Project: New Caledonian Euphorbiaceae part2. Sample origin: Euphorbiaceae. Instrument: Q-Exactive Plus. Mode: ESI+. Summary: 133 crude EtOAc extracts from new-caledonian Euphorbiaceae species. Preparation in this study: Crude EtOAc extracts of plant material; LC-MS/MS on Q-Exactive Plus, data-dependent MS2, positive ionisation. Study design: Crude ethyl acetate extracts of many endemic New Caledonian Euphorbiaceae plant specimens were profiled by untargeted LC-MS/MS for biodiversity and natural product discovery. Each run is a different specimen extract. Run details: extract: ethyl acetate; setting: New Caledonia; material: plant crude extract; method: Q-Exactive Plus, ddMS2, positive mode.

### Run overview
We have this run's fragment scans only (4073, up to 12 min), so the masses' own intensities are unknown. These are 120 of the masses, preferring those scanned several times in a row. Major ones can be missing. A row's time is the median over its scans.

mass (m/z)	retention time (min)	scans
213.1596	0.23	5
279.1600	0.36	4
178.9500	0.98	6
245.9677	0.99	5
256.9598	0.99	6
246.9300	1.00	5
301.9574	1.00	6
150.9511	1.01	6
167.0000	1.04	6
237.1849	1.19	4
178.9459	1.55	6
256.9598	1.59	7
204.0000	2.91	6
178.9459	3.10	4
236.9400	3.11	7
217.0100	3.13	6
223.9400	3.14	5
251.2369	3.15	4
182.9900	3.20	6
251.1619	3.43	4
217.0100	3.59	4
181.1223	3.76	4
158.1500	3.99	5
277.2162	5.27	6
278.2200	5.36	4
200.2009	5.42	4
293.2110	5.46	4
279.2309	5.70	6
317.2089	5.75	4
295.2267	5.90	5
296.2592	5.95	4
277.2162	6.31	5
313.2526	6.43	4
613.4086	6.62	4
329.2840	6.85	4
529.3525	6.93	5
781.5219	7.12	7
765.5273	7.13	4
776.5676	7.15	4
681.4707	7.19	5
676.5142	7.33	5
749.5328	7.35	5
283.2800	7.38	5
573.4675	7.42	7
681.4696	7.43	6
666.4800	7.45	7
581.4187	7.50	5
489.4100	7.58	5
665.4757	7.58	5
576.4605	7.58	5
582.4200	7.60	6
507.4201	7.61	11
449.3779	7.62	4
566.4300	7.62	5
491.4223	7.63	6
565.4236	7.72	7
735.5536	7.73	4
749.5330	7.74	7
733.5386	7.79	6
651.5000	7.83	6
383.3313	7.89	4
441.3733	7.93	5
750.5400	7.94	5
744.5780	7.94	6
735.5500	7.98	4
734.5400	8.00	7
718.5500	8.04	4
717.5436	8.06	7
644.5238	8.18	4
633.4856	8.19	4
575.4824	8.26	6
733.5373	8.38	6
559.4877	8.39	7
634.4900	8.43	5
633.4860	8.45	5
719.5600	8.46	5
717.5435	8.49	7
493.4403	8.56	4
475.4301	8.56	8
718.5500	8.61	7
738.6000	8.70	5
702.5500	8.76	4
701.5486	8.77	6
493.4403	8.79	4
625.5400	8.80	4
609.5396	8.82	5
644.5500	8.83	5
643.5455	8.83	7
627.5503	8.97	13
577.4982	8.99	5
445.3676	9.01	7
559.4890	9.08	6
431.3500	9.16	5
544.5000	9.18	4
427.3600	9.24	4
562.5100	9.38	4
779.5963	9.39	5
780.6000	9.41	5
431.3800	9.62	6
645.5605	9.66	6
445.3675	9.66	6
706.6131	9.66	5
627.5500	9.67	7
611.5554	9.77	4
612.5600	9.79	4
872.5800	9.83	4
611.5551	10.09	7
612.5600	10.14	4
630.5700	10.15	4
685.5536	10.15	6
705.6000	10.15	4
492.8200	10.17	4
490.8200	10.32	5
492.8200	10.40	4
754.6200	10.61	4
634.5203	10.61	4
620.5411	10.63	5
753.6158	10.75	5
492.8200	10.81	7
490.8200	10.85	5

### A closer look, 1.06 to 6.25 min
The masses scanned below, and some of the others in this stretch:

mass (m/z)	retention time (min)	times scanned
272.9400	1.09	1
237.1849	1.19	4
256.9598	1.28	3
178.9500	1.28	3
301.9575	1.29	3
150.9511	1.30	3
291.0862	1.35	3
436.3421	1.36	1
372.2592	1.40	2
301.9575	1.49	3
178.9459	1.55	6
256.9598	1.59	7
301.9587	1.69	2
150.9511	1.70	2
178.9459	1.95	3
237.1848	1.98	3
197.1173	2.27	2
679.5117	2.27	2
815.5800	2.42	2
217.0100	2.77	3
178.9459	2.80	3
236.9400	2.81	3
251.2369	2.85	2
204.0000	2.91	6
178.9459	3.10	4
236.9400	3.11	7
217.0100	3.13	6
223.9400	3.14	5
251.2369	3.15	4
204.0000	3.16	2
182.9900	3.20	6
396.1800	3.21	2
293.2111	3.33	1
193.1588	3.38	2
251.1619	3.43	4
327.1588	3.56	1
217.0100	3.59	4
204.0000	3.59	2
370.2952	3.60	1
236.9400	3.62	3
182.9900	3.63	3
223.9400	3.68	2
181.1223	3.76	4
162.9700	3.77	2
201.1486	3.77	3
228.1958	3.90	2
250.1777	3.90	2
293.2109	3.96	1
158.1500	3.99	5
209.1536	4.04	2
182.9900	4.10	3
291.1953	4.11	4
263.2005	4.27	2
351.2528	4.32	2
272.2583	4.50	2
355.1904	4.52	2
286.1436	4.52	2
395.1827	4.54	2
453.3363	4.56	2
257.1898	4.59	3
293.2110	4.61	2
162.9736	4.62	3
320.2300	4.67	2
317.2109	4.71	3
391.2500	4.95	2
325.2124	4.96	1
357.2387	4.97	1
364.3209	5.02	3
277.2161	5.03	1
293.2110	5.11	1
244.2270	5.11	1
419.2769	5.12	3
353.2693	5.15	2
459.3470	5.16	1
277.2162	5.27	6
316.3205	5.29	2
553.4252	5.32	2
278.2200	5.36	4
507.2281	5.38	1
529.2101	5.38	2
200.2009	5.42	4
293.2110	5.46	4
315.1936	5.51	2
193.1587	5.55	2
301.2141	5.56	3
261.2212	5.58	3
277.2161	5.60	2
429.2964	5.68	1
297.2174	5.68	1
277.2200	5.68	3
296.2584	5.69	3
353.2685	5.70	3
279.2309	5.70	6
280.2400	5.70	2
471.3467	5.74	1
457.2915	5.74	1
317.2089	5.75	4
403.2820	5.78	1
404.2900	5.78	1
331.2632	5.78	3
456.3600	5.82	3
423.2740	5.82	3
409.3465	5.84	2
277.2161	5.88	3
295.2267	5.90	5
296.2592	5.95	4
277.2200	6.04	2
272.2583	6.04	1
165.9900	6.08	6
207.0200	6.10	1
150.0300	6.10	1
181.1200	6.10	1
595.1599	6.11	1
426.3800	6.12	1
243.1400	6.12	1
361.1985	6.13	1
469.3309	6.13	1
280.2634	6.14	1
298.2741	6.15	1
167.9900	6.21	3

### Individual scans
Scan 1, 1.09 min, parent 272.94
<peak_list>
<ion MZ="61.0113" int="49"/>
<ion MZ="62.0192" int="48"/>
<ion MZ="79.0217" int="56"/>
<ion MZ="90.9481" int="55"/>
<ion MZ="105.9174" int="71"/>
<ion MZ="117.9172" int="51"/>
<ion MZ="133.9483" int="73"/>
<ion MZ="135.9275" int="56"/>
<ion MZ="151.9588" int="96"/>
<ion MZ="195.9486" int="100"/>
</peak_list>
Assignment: Likely inorganic or metal-containing ion. (p = 0.65)

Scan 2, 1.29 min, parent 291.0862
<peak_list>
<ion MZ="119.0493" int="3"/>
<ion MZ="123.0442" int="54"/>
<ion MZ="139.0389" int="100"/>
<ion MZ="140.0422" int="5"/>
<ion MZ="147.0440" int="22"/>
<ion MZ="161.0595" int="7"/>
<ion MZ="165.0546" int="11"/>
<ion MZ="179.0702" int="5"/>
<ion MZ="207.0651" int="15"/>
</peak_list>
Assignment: [M+H]+ of epicatechin (C15H14O6); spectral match. Oc1cc(O)c2c(c1)OC(c1ccc(O)c(O)c1)C(O)C2 The isomer 3`,4,4`,5,7-Pentahydroxyflavan (Oc1cc(O)c2c(c1)OC(c1ccc(O)c(O)c1)CC2O) fits about as well.
Peak formulas, by exact mass: 119.0493 C8H7O+ (loss of C7H8O5) | 123.0442 C7H7O2+ (loss of C8H8O4) | 139.0389 C7H7O3+ (loss of C8H8O3) | 147.0440 C9H7O2+ (loss of C6H8O4) | 161.0595 C10H9O2+ (loss of C5H6O4) | 165.0546 C9H9O3+ (loss of C6H6O3) | 179.0702 C10H11O3+ (loss of C5H4O3) | 207.0651 C11H11O4+ (loss of C4H4O2)

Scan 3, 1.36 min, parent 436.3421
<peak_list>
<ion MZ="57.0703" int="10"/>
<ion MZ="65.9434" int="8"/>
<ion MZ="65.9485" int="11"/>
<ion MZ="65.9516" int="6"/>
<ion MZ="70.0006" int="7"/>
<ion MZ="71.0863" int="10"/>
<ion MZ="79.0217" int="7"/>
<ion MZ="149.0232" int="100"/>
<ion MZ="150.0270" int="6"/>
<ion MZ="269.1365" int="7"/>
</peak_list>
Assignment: Low-mass fragments fit 149.0232 C8H5O3+, 57.0703 C4H9+. Often a marker: 149.0232 (phthalate); isomers are possible. No confident formula. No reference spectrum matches.

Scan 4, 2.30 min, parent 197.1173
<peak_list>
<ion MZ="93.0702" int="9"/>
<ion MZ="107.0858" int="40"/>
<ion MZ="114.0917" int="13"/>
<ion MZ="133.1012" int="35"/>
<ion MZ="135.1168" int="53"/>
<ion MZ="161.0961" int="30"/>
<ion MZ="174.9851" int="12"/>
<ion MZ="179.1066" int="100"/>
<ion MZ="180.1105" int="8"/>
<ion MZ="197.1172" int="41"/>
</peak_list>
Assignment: Putatively Loliolide (C11H16O3, [M+H]+): CC1(C)CC(O)CC2(C)OC(=O)C=C12. Class: Organoheterocyclic compounds > Benzofurans.
Peak formulas, by exact mass: 93.0702 C7H9+ (loss of C4H8O3) | 107.0858 C8H11+ (loss of C3H6O3) | 161.0961 C11H13O+ (loss of 2 H2O) | 179.1066 C11H15O2+ (loss of H2O) | 197.1172 precursor

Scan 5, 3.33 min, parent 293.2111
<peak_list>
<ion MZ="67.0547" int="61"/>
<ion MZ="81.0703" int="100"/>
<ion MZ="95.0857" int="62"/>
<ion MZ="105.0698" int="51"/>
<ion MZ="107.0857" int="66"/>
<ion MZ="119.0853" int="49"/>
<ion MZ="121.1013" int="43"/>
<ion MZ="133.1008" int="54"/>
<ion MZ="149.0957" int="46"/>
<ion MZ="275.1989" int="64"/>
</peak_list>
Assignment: [M+H-H2O]+ of FA 18:3;O2, C18H30O4; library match, given at the level the spectrum supports.
Peak formulas, by exact mass: 67.0547 C5H7+ | 81.0703 C6H9+ | 95.0857 C7H11+ (loss of C11H18O3) | 105.0698 C8H9+ (loss of C10H20O3) | 107.0857 C8H11+ (loss of C10H18O3) | 119.0853 C9H11+ (loss of C9H18O3) | 149.0957 C10H13O+ (loss of C8H16O2)

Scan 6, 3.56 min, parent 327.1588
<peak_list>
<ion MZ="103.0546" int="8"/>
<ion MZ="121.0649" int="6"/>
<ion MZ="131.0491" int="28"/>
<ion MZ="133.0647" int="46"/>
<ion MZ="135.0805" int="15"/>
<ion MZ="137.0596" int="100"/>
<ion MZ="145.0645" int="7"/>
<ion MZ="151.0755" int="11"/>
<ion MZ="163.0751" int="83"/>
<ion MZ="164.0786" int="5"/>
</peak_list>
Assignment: Neutral formula C20H26O6 ([M+H-2H2O]+); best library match Secoisolariciresinol, SMILES COc1cc(CC(CO)C(CO)Cc2ccc(O)c(OC)c2)ccc1O. Compound class: Lignans, neolignans and related compounds > Dibenzylbutane lignans.
Peak formulas, by exact mass: 103.0546 C8H7+ | 121.0649 C8H9O+ | 131.0491 C9H7O+ (loss of C11H16O3) | 133.0647 C9H9O+ (loss of C11H14O3) | 135.0805 C9H11O+ (loss of C11H12O3) | 137.0596 C8H9O2+ (loss of C12H14O2) | 145.0645 C10H9O+ (loss of C10H14O3) | 151.0755 C9H11O2+ (loss of C11H12O2) | 163.0751 C10H11O2+ (loss of C10H12O2)

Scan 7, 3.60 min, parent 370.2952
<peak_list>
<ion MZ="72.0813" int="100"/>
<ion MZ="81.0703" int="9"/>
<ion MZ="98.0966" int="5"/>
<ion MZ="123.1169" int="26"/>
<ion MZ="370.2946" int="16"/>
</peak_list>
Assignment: [M+H]+, C21H39NO4, COC(=O)CCCCCCCCC(=O)OC1CC(C)(C)N(C)C(C)(C)C1, Methyl 1,2,2,6,6-pentamethyl-4-piperidinyl sebacate [level 2].
Peak formulas, by exact mass: 72.0813 C4H10N+ | 81.0703 C6H9+ | 98.0966 C6H12N+ | 370.2946 precursor

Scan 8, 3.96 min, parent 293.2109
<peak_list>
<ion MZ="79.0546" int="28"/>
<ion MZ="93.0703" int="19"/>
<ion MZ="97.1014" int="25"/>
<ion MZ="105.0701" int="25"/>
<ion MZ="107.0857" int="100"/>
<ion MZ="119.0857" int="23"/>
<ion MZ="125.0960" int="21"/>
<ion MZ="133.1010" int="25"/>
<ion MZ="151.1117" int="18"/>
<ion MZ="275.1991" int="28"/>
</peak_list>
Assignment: [M+H-H2O]+ of C18H30O4. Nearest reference: FA 18:3;O2; the fit is partial.
Peak formulas, by exact mass: 79.0546 C6H7+ | 93.0703 C7H9+ | 97.1014 C7H13+ (loss of C11H16O3) | 105.0701 C8H9+ (loss of C10H20O3) | 107.0857 C8H11+ (loss of C10H18O3) | 119.0857 C9H11+ (loss of C9H18O3) | 125.0960 C8H13O+ (loss of C10H16O2) | 151.1117 C10H15O+ (loss of C8H14O2)

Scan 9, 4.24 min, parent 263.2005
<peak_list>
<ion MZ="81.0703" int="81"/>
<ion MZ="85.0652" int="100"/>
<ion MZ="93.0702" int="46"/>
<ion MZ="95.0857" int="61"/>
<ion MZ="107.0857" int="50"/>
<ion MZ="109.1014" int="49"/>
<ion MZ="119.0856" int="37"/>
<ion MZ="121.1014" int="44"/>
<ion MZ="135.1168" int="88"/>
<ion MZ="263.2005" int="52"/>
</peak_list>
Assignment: Low-mass fragments fit 119.0856 C9H11+, 109.1014 C8H13+, 107.0857 C8H11+, 95.0857 C7H11+, 93.0702 C7H9+, 85.0652 C5H9O+, 81.0703 C6H9+. No confident formula. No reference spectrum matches.

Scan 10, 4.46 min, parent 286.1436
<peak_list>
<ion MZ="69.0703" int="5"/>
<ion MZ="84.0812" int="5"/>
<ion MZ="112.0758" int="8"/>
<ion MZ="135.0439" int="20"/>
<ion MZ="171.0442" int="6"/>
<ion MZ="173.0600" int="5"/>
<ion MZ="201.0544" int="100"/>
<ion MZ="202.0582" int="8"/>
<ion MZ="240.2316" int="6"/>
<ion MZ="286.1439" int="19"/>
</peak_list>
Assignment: Piperine, C17H19NO3, [M+H]+, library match (level 2). SMILES O=C(C=CC=Cc1ccc2c(c1)OCO2)N1CCCCC1.
Peak formulas, by exact mass: 69.0703 C5H9+ | 84.0812 C5H10N+ tetrahydropyridinium (piperidine type) | 112.0758 C6H10NO+ (loss of C11H10O2) | 135.0439 C8H7O2+ (loss of C9H13NO) | 171.0442 C11H7O2+ (loss of C6H13NO) | 173.0600 C11H9O2+ (loss of C6H11NO) | 201.0544 C12H9O3+ (loss of C5H11N) | 286.1439 precursor

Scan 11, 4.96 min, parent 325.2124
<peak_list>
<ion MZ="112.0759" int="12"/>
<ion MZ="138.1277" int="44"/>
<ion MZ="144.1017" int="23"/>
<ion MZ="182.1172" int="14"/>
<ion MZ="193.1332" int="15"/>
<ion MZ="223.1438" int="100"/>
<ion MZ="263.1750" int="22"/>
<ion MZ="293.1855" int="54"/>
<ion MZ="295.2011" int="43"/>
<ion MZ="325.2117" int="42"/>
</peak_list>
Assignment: Low-mass fragments fit 144.1017 C7H14NO2+, 138.1277 C9H16N+, 112.0759 C6H10NO+. No confident formula. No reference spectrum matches.

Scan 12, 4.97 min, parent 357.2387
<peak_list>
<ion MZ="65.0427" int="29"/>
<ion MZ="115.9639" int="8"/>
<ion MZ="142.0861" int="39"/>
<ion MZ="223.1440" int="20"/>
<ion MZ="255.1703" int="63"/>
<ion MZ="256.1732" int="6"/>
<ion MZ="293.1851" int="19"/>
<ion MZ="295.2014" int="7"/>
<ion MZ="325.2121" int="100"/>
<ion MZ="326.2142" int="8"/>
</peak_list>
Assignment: Low-mass fragments fit 142.0861 C7H12NO2+. No confident formula. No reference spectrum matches.

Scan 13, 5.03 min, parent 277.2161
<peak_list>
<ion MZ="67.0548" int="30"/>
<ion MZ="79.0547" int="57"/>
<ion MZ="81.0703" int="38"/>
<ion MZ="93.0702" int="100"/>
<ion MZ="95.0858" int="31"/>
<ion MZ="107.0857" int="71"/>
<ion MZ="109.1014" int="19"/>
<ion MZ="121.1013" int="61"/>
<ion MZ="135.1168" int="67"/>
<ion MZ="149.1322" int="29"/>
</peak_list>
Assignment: C18H30O3, seen as [M+H-H2O]+: FA 18:3;O. Only the carbons, unsaturation and extra oxygens of the chain are known. Belongs to fatty acid.
Peak formulas, by exact mass: 67.0548 C5H7+ | 79.0547 C6H7+ (loss of C12H22O2) | 81.0703 C6H9+ (loss of C12H20O2) | 93.0702 C7H9+ (loss of C11H20O2) | 95.0858 C7H11+ (loss of C11H18O2) | 107.0857 C8H11+ (loss of C10H18O2) | 109.1014 C8H13+ (loss of C10H16O2) | 149.1322 C11H17+ (loss of C7H12O2)

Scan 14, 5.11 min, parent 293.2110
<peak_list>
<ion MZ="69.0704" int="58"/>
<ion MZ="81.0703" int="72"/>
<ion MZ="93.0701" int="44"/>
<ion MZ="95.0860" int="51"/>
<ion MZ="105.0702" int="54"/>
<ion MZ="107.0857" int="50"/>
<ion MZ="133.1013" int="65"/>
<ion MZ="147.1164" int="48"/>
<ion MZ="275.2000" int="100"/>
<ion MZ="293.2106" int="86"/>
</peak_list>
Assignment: FA 18:2;O3, C18H32O5, [M+H-2H2O]+ (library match). Only the carbons, unsaturation and extra oxygens of the chain are known. Class: fatty acid.
Peak formulas, by exact mass: 69.0704 C5H9+ | 81.0703 C6H9+ | 93.0701 C7H9+ | 95.0860 C7H11+ (loss of C11H18O3) | 105.0702 C8H9+ (loss of C10H20O3) | 107.0857 C8H11+ (loss of C10H18O3) | 275.2000 C18H27O2+ (loss of H2O) | 293.2106 precursor

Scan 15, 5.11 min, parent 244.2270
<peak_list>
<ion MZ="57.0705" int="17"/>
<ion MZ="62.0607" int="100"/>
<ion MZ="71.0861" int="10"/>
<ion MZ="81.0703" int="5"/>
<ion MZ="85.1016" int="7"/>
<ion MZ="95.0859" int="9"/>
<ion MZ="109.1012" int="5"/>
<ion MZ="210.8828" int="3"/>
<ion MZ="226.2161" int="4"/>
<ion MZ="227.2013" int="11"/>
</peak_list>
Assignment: Fragments are those of a N-acylethanolamine. Mass fits NAE 12:0, C14H29NO2, as [M+H]+.
Peak formulas, by exact mass: 57.0705 C4H9+ (loss of C10H21NO2) | 62.0607 C2H8NO+ (loss of C12H22O) | 71.0861 C5H11+ (loss of C9H19NO2) | 81.0703 C6H9+ | 85.1016 C6H13+ (loss of C8H17NO2) | 95.0859 C7H11+ | 109.1012 C8H13+ | 227.2013 C14H27O2+ (loss of NH3)

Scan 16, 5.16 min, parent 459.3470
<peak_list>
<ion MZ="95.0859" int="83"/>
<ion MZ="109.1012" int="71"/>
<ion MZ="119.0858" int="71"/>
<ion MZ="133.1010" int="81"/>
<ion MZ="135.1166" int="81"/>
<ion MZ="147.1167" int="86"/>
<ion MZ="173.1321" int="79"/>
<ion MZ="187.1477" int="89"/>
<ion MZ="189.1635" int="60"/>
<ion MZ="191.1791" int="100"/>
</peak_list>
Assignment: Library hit: Platanic acid; C29H46O4; [M+H]+; CC(=O)C1CCC2(C(=O)O)CCC3(C)C(CCC4C5(C)CCC(O)C(C)(C)C5CCC43C)C12. Class: Steroids and steroid derivatives.
Peak formulas, by exact mass: 95.0859 C7H11+ | 109.1012 C8H13+ | 119.0858 C9H11+ | 173.1321 C13H17+ | 187.1477 C14H19+ | 189.1635 C14H21+ | 191.1791 C14H23+

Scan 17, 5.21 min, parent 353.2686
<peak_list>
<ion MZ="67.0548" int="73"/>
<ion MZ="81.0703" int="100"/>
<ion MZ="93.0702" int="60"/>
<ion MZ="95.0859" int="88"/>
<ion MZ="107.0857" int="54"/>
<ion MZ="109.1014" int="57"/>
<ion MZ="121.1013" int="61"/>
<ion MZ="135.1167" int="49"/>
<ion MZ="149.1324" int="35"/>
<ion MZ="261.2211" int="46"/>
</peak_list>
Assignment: C21H36O4, seen as [M+H]+: MG 18:3. Compound class: monoacylglycerol.
Peak formulas, by exact mass: 67.0548 C5H7+ | 81.0703 C6H9+ | 93.0702 C7H9+ | 95.0859 C7H11+ | 107.0857 C8H11+ | 109.1014 C8H13+ | 149.1324 C11H17+ | 261.2211 C18H29O+ (loss of C3H8O3)

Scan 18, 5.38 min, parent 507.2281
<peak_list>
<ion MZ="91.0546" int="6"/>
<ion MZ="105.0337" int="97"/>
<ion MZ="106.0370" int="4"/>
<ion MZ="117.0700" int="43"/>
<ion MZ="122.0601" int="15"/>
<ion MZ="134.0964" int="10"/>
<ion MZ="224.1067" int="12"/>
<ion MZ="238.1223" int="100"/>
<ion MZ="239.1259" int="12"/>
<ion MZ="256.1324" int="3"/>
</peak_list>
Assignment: [M+H]+, C32H30N2O4, O=C(NC(COC(=O)C(Cc1ccccc1)NC(=O)c1ccccc1)Cc1ccccc1)c1ccccc1, Asperphenamate [level 2].
Peak formulas, by exact mass: 105.0337 C7H5O+ benzoyl | 117.0700 C9H9+ | 122.0601 C7H8NO+ | 134.0964 C9H12N+ | 224.1067 C15H14NO+ | 238.1223 C16H16NO+

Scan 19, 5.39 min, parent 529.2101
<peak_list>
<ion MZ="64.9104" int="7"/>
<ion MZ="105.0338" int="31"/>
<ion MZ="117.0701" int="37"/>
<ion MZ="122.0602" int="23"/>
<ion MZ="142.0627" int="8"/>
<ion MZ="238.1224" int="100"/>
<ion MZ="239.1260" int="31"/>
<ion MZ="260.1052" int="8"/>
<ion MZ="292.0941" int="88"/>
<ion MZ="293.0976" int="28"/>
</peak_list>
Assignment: Comes out with scan 18, and the two masses fit one molecule, C32H30N2O4, as [M+H]+ there and [M+Na]+ here. [M+Na]+ of C32H30N2O4. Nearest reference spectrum Asperphenamate, O=C(NC(COC(=O)C(Cc1ccccc1)NC(=O)c1ccccc1)Cc1ccccc1)c1ccccc1; the fit is partial, so an isomer is as likely. (Organic acids and derivatives / Carboxylic acids and derivatives).
Peak formulas, by exact mass: 105.0338 C7H5O+ | 117.0701 C9H9+ | 122.0602 C7H8NO+ | 238.1224 C16H16NO+ | 260.1052 C16H15NNaO+ | 292.0941 C16H15NNaO3+

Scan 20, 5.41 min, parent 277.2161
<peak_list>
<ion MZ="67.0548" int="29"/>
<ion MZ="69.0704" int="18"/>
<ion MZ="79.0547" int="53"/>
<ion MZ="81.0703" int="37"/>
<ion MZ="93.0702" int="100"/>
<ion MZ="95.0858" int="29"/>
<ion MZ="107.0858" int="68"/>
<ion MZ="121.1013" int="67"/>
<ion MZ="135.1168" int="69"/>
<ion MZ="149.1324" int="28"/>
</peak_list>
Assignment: FA 18:3;O, C18H30O3, [M+H-H2O]+ (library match).
Peak formulas, by exact mass: 67.0548 C5H7+ | 69.0704 C5H9+ | 79.0547 C6H7+ (loss of C12H22O2) | 81.0703 C6H9+ (loss of C12H20O2) | 93.0702 C7H9+ (loss of C11H20O2) | 95.0858 C7H11+ (loss of C11H18O2) | 107.0858 C8H11+ (loss of C10H18O2) | 149.1324 C11H17+ (loss of C7H12O2)

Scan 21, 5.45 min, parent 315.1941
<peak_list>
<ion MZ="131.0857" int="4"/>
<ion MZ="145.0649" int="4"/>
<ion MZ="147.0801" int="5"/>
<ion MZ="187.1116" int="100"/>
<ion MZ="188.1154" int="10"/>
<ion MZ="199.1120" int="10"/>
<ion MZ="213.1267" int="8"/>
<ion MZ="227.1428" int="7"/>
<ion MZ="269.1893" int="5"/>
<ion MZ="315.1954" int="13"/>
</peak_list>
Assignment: [M+H]+, C20H26O3, CC(C)c1ccc2c(c1)C(=O)CC1C(C)(C(=O)O)CCCC21C, 1,4a-dimethyl-9-oxo-7-propan-2-yl-3,4,10,10a-tetrahydro-2H-phenanthrene-1-carboxylic acid [level 2]. Belongs to Prenol lipids.
Peak formulas, by exact mass: 131.0857 C10H11+ (loss of C10H16O3) | 145.0649 C10H9O+ (loss of C10H18O2) | 147.0801 C10H11O+ (loss of C10H16O2) | 187.1116 C13H15O+ (loss of C7H12O2) | 199.1120 C14H15O+ (loss of C6H12O2) | 213.1267 C15H17O+ (loss of C5H10O2) | 227.1428 C16H19O+ (loss of C4H8O2) | 315.1954 precursor

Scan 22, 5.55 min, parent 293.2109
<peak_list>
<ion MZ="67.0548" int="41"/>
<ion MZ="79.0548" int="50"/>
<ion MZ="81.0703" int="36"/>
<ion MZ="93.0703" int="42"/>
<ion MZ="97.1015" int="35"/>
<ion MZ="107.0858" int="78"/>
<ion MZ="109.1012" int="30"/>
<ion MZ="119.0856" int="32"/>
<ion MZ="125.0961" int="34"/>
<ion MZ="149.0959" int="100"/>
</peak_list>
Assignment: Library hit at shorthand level: FA 18:4;O | C18H28O3 | [M+H]+. Compound class: fatty acid.
Peak formulas, by exact mass: 67.0548 C5H7+ | 79.0548 C6H7+ | 81.0703 C6H9+ | 93.0703 C7H9+ | 97.1015 C7H13+ (loss of C11H16O3) | 107.0858 C8H11+ (loss of C10H18O3) | 109.1012 C8H13+ (loss of C10H16O3) | 119.0856 C9H11+ (loss of C9H18O3) | 125.0961 C8H13O+ (loss of C10H16O2) | 149.0959 C10H13O+ (loss of C8H16O2)

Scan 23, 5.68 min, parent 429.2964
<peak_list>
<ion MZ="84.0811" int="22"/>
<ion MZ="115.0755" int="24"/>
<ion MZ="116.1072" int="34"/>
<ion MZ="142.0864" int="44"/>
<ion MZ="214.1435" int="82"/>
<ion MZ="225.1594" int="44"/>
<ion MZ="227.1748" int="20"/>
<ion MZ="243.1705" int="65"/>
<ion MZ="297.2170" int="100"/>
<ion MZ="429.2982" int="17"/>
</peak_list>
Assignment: Low-mass fragments fit 142.0864 C7H12NO2+, 116.1072 C6H14NO+, 115.0755 C6H11O2+, 84.0811 C5H10N+. Often a marker: 84.0811 (lysine or pipecolate immonium); isomers are possible. No confident formula. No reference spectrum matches.

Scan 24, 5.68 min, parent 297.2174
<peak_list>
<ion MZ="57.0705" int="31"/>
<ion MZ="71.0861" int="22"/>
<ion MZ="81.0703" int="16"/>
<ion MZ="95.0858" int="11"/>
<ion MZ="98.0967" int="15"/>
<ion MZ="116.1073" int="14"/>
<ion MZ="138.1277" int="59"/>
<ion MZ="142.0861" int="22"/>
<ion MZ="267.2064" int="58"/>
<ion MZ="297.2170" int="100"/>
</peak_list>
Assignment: Low-mass fragments fit 142.0861 C7H12NO2+, 138.1277 C9H16N+, 116.1073 C6H14NO+, 98.0967 C6H12N+, 95.0858 C7H11+, 81.0703 C6H9+, 71.0861 C5H11+. No confident formula. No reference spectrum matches.

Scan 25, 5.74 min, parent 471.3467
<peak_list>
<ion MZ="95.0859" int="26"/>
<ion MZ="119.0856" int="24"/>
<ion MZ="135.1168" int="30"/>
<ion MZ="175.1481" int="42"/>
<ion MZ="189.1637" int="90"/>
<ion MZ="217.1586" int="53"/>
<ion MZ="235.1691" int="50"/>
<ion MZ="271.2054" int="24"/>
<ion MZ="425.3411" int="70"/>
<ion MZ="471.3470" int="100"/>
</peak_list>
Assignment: Putatively enoxolone (C30H46O4, [M+H]+): CC1(C(=O)O)CCC2(C)CCC3(C)C(=CC(=O)C4C5(C)CCC(O)C(C)(C)C5CCC43C)C2C1 Ambiguous: CC1(C(=O)O)CCC2(C)CCC3(C)C(=C2C1)CC(=O)C1C2(C)CCC(O)C(C)(C)C2CCC13C fits too. (Lipids and lipid-like molecules > Prenol lipids).
Peak formulas, by exact mass: 95.0859 C7H11+ | 119.0856 C9H11+ | 175.1481 C13H19+ | 189.1637 C14H21+ | 217.1586 C15H21O+ | 235.1691 C15H23O2+ | 271.2054 C19H27O+ | 425.3411 C29H45O2+ (loss of CH2O2) | 471.3470 precursor

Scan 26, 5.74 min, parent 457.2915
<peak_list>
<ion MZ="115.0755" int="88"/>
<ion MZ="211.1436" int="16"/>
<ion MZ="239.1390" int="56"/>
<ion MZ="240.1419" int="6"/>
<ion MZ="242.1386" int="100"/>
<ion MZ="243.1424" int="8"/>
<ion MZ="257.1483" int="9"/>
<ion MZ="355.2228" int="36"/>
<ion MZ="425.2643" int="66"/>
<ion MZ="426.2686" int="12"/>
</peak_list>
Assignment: Low-mass fragments fit 115.0755 C6H11O2+. No confident formula. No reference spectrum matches.

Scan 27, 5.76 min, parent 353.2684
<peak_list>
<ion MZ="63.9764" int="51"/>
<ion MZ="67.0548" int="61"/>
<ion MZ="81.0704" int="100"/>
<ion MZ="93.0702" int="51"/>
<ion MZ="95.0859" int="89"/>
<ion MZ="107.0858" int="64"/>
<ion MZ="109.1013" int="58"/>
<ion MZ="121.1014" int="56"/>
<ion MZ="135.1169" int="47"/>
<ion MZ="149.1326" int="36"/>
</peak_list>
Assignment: MG 18:3, C21H36O4, [M+H]+ (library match). Class: monoacylglycerol.
Peak formulas, by exact mass: 67.0548 C5H7+ | 81.0704 C6H9+ | 93.0702 C7H9+ | 95.0859 C7H11+ | 107.0858 C8H11+ | 109.1013 C8H13+ | 149.1326 C11H17+

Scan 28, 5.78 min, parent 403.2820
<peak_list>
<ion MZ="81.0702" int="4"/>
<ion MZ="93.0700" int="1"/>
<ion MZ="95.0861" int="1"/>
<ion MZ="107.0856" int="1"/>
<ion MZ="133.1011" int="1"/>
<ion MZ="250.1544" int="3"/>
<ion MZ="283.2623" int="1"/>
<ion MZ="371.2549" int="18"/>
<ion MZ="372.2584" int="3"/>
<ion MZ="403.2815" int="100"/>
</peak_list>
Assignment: Low-mass fragments fit 107.0856 C8H11+, 95.0861 C7H11+, 93.0700 C7H9+, 81.0702 C6H9+. No confident formula. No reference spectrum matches.

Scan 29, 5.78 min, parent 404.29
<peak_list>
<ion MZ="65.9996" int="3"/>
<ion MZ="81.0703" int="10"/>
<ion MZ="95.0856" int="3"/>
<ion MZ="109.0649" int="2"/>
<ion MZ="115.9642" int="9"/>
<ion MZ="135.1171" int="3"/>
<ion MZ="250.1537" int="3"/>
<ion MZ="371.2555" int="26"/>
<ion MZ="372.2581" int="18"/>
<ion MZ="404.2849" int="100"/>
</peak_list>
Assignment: Low-mass fragments fit 109.0649 C7H9O+, 95.0856 C7H11+, 81.0703 C6H9+. No confident formula. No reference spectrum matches.

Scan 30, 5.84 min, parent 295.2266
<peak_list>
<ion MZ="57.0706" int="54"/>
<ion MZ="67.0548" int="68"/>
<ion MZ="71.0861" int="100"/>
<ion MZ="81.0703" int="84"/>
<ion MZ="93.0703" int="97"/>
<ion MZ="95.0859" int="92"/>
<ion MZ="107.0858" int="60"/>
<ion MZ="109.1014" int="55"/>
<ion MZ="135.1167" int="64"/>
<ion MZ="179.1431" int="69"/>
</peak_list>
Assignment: C18H30O3, seen as [M+H]+: FA 18:3;O. (fatty acid).
Peak formulas, by exact mass: 57.0706 C4H9+ | 67.0548 C5H7+ | 71.0861 C5H11+ | 81.0703 C6H9+ | 93.0703 C7H9+ | 95.0859 C7H11+ | 107.0858 C8H11+ (loss of C10H20O3) | 109.1014 C8H13+ (loss of C10H18O3) | 179.1431 C12H19O+ (loss of C6H12O2)

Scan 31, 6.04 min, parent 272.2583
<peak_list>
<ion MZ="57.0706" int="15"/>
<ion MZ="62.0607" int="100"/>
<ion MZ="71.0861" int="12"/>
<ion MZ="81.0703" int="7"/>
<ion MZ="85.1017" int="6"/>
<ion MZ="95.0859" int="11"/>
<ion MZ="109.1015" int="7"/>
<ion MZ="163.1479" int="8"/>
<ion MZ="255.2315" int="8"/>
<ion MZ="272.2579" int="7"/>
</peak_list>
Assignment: N-acylethanolamine; NAE 14:0; C16H33NO2; [M+H]+.
Peak formulas, by exact mass: 57.0706 C4H9+ | 62.0607 C2H8NO+ | 71.0861 C5H11+ | 81.0703 C6H9+ | 85.1017 C6H13+ (loss of C10H21NO2) | 95.0859 C7H11+ | 109.1015 C8H13+ | 255.2315 C16H31O2+ (loss of NH3) | 272.2579 precursor

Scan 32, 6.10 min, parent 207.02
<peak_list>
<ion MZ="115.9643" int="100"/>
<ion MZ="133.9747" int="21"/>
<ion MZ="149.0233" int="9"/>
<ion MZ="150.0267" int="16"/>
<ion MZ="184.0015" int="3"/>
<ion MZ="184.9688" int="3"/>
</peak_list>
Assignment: Likely inorganic or metal-containing ion. A better scan would help confirm this. (p = 0.78)

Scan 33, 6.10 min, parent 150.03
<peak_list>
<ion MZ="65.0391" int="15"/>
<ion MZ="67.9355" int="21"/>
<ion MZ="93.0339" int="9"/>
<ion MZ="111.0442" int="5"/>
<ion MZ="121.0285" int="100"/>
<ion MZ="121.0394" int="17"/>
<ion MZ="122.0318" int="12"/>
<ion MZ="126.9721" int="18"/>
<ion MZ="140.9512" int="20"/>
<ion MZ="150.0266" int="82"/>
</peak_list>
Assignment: Low-mass fragments fit 111.0442 C6H7O2+, 93.0339 C6H5O+. No confident formula. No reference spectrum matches.

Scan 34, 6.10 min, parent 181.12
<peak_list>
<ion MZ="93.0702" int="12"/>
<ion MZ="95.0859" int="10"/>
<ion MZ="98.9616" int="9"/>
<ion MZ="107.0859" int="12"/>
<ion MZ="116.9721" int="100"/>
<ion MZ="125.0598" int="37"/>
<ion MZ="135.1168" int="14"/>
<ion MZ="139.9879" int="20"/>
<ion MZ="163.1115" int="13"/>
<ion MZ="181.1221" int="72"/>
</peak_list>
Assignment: Low-mass fragments fit 107.0859 C8H11+. No confident formula. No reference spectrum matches.

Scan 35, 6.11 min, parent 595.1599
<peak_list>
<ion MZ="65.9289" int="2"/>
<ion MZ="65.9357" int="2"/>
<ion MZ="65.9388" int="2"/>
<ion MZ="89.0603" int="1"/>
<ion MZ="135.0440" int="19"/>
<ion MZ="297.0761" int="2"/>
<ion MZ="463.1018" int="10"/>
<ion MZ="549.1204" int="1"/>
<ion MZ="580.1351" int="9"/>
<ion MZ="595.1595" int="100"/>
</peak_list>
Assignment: Low-mass fragments fit 89.0603 C4H9O2+. No confident formula. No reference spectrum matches.

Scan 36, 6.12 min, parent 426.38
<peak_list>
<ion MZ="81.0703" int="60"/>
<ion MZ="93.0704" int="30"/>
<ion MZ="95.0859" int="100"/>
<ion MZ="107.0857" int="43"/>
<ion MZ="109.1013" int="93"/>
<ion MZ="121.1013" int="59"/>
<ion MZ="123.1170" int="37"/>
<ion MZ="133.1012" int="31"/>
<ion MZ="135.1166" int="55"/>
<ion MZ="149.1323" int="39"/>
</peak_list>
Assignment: Low-mass fragments fit 149.1323 C11H17+, 109.1013 C8H13+, 107.0857 C8H11+, 95.0859 C7H11+, 93.0704 C7H9+, 81.0703 C6H9+. No confident formula. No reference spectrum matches.

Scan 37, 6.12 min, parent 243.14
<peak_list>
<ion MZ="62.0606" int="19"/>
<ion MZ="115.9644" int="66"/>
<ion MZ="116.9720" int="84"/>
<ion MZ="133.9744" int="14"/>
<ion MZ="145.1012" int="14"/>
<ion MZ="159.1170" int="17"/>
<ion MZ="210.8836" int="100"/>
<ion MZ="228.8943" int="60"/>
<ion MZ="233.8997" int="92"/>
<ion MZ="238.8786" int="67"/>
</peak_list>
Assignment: No confident formula. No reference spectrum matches.

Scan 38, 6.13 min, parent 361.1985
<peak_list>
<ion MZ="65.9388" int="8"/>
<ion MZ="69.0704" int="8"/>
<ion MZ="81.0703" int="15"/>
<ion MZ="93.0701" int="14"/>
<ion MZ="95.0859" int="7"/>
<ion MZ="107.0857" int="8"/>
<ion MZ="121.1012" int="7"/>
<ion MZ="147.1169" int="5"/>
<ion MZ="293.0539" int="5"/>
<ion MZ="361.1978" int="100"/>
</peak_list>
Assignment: Low-mass fragments fit 107.0857 C8H11+, 95.0859 C7H11+, 93.0701 C7H9+, 81.0703 C6H9+, 69.0704 C5H9+. No confident formula. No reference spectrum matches.

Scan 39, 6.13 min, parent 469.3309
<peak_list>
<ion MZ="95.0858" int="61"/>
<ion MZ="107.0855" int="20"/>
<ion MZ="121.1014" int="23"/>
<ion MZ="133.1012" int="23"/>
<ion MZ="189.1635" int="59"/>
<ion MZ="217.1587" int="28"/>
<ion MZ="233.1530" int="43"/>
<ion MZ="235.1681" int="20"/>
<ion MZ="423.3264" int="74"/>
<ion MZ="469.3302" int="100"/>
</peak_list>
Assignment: [M+H]+ of C30H44O4; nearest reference CC1(C(=O)O)CCC2(C)CCC3(C)C(=C2C1)CC(=O)C1C2(C)CCC(=O)C(C)(C)C2CCC13C, or a close isomer.
Peak formulas, by exact mass: 95.0858 C7H11+ | 107.0855 C8H11+ | 189.1635 C14H21+ | 217.1587 C15H21O+ | 233.1530 C15H21O2+ | 423.3264 C29H43O2+ (loss of CH2O2) | 469.3302 precursor

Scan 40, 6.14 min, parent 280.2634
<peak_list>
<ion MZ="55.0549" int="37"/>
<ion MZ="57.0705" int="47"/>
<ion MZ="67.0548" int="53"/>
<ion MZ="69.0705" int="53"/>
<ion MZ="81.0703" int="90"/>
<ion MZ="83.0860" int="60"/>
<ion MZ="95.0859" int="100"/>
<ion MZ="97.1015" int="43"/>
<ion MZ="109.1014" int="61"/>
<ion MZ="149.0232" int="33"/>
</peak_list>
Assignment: Low-mass fragments fit 109.1014 C8H13+, 97.1015 C7H13+, 95.0859 C7H11+, 83.0860 C6H11+, 81.0703 C6H9+, 67.0548 C5H7+. No confident formula. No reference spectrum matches.

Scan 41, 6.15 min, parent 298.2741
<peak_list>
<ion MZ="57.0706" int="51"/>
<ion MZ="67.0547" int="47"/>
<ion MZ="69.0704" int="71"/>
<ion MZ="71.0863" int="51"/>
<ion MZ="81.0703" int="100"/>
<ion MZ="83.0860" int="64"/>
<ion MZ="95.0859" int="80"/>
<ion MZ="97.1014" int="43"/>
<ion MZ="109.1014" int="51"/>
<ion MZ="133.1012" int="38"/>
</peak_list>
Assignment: Low-mass fragments fit 109.1014 C8H13+, 97.1014 C7H13+, 95.0859 C7H11+, 83.0860 C6H11+, 81.0703 C6H9+, 69.0704 C5H9+, 67.0547 C5H7+. No confident formula. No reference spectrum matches.

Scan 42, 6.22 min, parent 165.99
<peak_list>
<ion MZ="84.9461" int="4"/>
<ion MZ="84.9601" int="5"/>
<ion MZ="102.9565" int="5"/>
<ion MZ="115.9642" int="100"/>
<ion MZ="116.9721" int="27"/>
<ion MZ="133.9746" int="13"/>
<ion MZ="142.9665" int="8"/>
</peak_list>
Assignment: Likely inorganic or metal-containing ion. (p = 0.80)

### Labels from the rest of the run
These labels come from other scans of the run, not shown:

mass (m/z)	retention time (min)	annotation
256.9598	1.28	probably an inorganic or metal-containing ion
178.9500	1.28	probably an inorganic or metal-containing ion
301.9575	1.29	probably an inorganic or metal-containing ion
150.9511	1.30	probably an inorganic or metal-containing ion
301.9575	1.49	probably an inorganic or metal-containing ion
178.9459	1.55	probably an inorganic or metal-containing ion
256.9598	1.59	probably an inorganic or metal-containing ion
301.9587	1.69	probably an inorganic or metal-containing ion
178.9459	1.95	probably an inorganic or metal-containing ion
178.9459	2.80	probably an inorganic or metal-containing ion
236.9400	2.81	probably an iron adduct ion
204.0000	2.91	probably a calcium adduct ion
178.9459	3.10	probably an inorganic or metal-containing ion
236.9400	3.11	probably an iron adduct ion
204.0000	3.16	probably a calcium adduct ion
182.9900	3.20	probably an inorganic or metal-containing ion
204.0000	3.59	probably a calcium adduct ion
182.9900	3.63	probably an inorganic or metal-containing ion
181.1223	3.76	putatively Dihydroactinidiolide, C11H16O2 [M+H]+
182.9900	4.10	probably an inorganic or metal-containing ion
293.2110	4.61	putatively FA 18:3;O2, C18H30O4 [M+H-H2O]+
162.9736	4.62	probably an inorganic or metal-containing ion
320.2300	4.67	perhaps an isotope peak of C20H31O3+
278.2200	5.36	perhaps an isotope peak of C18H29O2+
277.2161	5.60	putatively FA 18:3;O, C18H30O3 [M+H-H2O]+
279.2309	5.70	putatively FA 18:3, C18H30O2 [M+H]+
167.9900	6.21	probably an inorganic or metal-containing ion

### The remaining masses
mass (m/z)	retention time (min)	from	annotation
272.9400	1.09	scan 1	probably an inorganic or metal-containing ion
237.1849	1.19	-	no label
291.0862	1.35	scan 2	putatively epicatechin or an isomer, C15H14O6 [M+H]+
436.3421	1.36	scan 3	no label
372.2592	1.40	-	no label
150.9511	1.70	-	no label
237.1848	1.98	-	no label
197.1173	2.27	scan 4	putatively Loliolide, C11H16O3 [M+H]+
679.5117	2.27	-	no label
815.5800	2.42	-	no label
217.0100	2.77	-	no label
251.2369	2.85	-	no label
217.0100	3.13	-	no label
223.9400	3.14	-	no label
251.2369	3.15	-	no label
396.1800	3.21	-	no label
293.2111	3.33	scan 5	putatively FA 18:3;O2, C18H30O4 [M+H-H2O]+
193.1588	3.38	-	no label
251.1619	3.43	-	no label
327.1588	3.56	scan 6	putatively Secoisolariciresinol, C20H26O6 [M+H-2H2O]+
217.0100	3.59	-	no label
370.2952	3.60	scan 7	putatively Methyl 1,2,2,6,6-pentamethyl-4-piperidinyl sebacate, C21H39NO4 [M+H]+, usually a lab contaminant
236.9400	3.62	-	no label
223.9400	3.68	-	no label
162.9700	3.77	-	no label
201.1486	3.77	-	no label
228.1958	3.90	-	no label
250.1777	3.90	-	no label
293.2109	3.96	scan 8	tentatively FA 18:3;O2 or an isomer, C18H30O4 [M+H-H2O]+
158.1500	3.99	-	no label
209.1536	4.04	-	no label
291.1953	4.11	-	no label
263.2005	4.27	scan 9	no label
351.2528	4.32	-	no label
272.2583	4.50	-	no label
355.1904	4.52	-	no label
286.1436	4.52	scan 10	putatively Piperine, C17H19NO3 [M+H]+
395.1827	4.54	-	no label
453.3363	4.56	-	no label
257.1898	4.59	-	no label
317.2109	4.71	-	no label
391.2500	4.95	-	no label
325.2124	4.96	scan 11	no label
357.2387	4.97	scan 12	no label
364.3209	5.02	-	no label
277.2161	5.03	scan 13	putatively FA 18:3;O, C18H30O3 [M+H-H2O]+
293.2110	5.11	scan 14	putatively FA 18:2;O3, C18H32O5 [M+H-2H2O]+
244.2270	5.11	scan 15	NAE 12:0, C14H29NO2 [M+H]+
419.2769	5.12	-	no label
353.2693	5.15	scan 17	putatively MG 18:3, C21H36O4 [M+H]+
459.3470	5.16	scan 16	putatively Platanic acid, C29H46O4 [M+H]+
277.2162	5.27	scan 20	putatively FA 18:3;O, C18H30O3 [M+H-H2O]+
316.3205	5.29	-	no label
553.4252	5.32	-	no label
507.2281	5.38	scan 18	putatively Asperphenamate, C32H30N2O4 [M+H]+
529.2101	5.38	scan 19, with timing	probably [M+Na]+ of the molecule that gives 507.2281 (putatively Asperphenamate)
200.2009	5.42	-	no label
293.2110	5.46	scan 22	putatively FA 18:4;O, C18H28O3 [M+H]+
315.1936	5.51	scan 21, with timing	putatively 1,4a-dimethyl-9-oxo-7-propan-2-yl-3,4,10,10a-tetrahydro-2H-phenanthrene-1-carboxylic acid, C20H26O3 [M+H]+, though it may just be [M+Na]+ of the molecule that gives 293.2110 (putatively FA 18:4;O)
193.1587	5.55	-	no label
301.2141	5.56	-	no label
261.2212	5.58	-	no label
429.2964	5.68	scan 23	no label
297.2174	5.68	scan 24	no label
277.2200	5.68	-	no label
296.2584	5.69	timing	probably [M+NH4]+ of the molecule that gives 279.2309 (putatively FA 18:3)
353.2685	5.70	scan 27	putatively MG 18:3, C21H36O4 [M+H]+
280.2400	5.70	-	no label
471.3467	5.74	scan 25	putatively enoxolone or an isomer, C30H46O4 [M+H]+
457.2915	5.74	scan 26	no label
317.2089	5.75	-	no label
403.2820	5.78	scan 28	no label
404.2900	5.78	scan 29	no label
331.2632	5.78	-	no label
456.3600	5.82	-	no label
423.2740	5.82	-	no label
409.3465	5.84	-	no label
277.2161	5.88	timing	probably [M+H-H2O]+ of the molecule that gives 295.2267 (putatively FA 18:3;O)
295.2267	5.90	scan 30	putatively FA 18:3;O, C18H30O3 [M+H]+
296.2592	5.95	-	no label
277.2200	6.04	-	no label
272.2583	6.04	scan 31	NAE 14:0, C16H33NO2 [M+H]+
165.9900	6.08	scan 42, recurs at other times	probably an inorganic or metal-containing ion (perhaps background, or a peak's tail)
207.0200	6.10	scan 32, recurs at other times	probably an inorganic or metal-containing ion (perhaps background, or a peak's tail)
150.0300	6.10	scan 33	no label
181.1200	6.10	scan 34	no label
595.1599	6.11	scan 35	no label
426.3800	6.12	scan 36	no label
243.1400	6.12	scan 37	no label
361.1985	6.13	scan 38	no label
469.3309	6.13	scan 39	tentatively CC1(C(=O)O)CCC2(C)CCC3(C)C(=C2C1)CC(=O)C1C2(C)CCC(=O)C(C)(C)C2CCC13C or an isomer, C30H44O4 [M+H]+
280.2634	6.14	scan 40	no label
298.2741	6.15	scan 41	no label

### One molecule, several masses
- At 5.38 min, 2 masses probably come from one molecule, putatively Asperphenamate (C32H30N2O4): 507.2281 [M+H]+ and 529.2101 [M+Na]+.
- At 5.70 min, 2 masses probably come from one molecule, putatively FA 18:3 (C18H30O2): 279.2309 [M+H]+ and 296.2584 [M+NH4]+.
- At 5.90 min, 2 masses probably come from one molecule, putatively FA 18:3;O (C18H30O3): 295.2267 [M+H]+ and 277.2161 [M+H-H2O]+.